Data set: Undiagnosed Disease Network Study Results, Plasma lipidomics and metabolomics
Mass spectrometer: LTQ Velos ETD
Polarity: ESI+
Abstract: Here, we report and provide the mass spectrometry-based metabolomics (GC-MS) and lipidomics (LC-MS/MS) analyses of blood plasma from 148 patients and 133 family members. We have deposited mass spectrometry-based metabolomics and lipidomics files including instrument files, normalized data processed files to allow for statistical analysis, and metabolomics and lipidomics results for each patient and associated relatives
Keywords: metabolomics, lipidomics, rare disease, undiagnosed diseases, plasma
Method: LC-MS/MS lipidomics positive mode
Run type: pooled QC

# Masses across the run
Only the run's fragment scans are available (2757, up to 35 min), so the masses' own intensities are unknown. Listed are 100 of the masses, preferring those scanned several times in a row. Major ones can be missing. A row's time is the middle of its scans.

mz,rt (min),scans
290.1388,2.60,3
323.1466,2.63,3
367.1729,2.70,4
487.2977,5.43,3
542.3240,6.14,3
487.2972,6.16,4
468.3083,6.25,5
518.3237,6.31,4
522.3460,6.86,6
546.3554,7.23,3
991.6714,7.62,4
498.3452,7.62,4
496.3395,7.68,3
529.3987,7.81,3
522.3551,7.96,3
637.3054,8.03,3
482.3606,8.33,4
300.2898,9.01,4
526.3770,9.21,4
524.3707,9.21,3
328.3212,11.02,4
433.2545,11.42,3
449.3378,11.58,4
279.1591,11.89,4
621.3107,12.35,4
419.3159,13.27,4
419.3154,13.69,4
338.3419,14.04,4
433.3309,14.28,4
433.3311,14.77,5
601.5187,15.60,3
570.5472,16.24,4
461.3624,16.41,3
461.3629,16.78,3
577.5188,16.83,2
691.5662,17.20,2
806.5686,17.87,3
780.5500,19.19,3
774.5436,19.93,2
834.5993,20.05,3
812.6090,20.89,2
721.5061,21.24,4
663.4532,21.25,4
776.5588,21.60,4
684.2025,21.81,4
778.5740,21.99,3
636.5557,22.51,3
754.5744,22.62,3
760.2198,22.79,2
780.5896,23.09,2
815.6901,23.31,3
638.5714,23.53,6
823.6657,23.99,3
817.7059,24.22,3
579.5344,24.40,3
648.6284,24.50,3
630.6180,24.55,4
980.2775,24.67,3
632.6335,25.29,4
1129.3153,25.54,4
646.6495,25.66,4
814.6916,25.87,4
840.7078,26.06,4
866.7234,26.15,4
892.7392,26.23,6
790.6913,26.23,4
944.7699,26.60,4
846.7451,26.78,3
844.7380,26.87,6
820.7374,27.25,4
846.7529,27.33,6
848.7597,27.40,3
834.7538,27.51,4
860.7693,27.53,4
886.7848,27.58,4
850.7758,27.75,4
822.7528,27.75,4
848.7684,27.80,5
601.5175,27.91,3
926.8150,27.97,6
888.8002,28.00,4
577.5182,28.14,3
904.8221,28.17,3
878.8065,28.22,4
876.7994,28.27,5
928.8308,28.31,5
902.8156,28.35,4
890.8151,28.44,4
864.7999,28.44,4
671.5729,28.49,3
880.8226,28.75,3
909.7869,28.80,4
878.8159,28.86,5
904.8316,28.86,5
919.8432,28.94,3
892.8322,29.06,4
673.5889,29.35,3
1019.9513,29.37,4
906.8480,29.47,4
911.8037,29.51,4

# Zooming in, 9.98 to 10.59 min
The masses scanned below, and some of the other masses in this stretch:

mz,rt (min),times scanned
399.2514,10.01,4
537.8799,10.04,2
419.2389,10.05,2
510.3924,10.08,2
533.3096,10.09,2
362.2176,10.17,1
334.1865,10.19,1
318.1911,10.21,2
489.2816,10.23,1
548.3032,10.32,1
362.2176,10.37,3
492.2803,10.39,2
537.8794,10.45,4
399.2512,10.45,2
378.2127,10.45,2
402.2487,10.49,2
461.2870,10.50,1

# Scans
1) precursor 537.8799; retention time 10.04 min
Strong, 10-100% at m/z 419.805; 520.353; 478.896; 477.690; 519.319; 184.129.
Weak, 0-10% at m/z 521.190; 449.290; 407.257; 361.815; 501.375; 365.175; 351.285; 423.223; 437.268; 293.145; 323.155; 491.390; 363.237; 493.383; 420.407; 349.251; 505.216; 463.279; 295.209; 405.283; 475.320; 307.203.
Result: Reads as inorganic or metal-containing ion. A better scan would help confirm this.

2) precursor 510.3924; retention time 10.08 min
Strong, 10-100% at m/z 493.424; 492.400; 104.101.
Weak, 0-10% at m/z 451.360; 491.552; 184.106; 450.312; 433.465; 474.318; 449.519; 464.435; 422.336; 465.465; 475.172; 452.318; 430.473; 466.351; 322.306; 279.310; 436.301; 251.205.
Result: Tentative composition C26H57NO6P+. A better scan would help confirm this.

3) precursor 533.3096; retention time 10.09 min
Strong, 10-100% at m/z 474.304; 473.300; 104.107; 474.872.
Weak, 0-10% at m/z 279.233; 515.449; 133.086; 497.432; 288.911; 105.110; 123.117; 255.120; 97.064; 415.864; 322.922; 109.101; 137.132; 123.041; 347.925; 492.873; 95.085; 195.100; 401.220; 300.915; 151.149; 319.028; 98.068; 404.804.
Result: Tentative composition C28H46NaO8+. A better scan would help confirm this. Much of the strong signal is not assigned to this ion.

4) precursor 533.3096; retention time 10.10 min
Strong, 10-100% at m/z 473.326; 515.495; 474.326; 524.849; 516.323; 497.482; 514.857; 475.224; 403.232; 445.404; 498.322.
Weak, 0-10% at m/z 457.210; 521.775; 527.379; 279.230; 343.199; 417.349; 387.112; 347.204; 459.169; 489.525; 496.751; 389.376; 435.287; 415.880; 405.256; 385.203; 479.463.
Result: Tentative composition C28H46NaO8+. A better scan would help confirm this.

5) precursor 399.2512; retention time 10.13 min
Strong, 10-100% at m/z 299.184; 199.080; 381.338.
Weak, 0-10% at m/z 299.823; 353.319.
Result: Composition C18H40O7P+; not identified further. A better scan would help confirm this.

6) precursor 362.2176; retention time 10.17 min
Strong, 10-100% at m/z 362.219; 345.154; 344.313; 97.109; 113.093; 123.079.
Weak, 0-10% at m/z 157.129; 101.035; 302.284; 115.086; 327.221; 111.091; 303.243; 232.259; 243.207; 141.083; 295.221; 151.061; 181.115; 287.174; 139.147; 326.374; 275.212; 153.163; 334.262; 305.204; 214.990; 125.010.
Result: Composition C17H32NO7+; not identified further. A better scan would help confirm this.

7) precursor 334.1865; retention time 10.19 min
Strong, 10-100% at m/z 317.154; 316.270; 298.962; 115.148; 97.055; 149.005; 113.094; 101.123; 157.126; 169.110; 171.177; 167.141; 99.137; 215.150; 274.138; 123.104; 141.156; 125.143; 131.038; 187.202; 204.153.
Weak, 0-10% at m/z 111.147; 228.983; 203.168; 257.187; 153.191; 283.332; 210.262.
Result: Tentative composition C15H28NO7+. A better scan would help confirm this.

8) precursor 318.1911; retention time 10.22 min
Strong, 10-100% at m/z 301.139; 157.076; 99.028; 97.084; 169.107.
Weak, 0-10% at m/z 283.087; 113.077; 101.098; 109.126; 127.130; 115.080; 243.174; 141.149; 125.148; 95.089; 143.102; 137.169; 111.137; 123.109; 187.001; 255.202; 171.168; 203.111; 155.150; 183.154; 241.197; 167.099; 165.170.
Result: Composition C15H28NO6+; not identified further. A better scan would help confirm this. Much of the strong signal is not assigned to this ion.

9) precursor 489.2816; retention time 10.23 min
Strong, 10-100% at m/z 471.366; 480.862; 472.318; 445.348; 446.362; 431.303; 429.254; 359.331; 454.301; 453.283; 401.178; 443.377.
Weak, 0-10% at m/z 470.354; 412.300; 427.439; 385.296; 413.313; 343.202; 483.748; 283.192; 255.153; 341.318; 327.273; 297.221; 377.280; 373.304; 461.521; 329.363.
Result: Tentative composition C26H42NaO7+. A better scan would help confirm this.

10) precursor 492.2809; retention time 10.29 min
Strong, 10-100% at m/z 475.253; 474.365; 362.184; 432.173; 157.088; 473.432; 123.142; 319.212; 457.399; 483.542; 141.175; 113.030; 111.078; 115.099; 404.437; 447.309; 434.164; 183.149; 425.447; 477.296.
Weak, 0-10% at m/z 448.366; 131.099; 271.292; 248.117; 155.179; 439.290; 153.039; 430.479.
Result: Tentative composition C24H38N5O6+.

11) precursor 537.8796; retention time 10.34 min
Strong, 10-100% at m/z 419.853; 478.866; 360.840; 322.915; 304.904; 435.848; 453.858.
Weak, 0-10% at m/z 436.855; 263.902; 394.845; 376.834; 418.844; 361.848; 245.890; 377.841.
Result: Reads as inorganic or metal-containing ion.

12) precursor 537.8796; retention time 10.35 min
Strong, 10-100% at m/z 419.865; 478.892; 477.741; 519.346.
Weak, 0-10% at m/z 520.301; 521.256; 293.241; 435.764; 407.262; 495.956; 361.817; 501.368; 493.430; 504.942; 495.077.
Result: Reads as inorganic or metal-containing ion.

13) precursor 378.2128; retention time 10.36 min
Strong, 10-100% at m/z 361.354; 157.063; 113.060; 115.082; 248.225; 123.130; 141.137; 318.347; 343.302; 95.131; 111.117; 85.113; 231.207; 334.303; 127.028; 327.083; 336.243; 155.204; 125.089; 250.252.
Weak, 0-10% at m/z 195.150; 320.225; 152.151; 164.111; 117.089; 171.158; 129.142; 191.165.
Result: Small ions: 113.060 C6H9O2+, 111.117 C8H15+. Formula: undetermined. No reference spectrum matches.

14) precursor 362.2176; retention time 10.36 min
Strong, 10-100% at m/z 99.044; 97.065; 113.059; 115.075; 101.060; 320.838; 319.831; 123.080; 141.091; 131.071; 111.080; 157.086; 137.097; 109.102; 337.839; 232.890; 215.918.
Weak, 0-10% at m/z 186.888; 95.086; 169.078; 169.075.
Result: Likely formula C17H28O7 ([M+NH4]+, ion C17H32NO7+). A better scan would help confirm this.
Peaks: m/z 157.086 C8H13O3+ | m/z 141.091 C8H13O2+ | m/z 137.097 C9H13O+ | m/z 131.071 C6H11O3+ | m/z 123.080 C8H11O+ | m/z 115.075 C6H11O2+ | m/z 113.059 C6H9O2+ | m/z 111.080 C7H11O+ | m/z 109.102 C8H13+ | m/z 101.060 C5H9O2+ | m/z 99.044 C5H7O2+ | m/z 97.065 C6H9O+ | m/z 95.086 C7H11+

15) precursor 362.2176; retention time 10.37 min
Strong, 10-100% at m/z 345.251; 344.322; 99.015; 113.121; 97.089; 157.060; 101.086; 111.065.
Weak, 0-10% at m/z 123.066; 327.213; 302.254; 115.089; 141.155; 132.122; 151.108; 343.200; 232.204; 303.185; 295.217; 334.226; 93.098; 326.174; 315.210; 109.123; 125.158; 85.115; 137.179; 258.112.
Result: Tentative composition C17H32NO7+. A better scan would help confirm this.

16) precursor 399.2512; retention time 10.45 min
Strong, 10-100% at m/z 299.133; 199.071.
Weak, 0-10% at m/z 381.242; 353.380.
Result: Composition C18H40O7P+; not identified further. A better scan would help confirm this. Much of the strong signal is not assigned to this ion.

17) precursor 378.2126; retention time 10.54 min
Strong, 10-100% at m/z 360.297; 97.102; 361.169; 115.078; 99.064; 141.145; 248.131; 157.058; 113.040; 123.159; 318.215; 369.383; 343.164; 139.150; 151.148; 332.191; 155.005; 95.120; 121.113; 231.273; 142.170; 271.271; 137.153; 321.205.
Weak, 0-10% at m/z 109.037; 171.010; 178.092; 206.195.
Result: Small ions: 151.148 C11H19+. Formula: undetermined. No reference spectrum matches.

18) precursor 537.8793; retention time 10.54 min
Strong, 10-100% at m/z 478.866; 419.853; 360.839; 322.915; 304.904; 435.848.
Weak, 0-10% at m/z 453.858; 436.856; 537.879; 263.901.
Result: Reads as inorganic or metal-containing ion.

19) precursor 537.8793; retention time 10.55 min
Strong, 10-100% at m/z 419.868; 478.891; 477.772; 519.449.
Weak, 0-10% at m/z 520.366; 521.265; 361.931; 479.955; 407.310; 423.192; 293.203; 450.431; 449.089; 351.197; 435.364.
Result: Reads as inorganic or metal-containing ion. A better scan would help confirm this.

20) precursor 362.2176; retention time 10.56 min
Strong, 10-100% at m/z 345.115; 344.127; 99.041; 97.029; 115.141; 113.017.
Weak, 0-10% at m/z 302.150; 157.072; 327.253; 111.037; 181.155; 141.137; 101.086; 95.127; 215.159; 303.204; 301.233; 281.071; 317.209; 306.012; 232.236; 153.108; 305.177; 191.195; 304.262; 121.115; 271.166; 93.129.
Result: Composition C17H32NO7+; not identified further. A better scan would help confirm this.

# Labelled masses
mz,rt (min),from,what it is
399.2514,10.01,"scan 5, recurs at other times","probably C18H40O7P+ (perhaps background, or a peak's tail)"
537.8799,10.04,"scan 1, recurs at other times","probably an inorganic or metal-containing ion (perhaps background, or a peak's tail)"
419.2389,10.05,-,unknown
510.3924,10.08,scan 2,tentatively C26H57NO6P+
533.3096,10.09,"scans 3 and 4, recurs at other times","tentatively C28H46NaO8+ (the spectrum may be mixed) (perhaps background, or a peak's tail)"
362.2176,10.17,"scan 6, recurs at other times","probably C17H32NO7+ (perhaps background, or a peak's tail)"
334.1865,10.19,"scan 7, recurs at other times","tentatively C15H28NO7+ (perhaps background, or a peak's tail)"
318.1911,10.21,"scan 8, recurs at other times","probably C15H28NO6+ (the spectrum may be mixed) (perhaps background, or a peak's tail)"
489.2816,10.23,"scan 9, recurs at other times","tentatively C26H42NaO7+ (perhaps background, or a peak's tail)"
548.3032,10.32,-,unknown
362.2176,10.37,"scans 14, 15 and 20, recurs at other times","probably C17H28O7 [M+NH4]+ (perhaps background, or a peak's tail)"
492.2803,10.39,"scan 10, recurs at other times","tentatively C24H38N5O6+ (perhaps background, or a peak's tail)"
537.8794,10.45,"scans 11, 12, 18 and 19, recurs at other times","probably an inorganic or metal-containing ion (perhaps background, or a peak's tail)"
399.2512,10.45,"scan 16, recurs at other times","probably C18H40O7P+ (the spectrum may be mixed) (perhaps background, or a peak's tail)"
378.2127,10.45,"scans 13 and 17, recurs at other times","unknown (perhaps background, or a peak's tail)"
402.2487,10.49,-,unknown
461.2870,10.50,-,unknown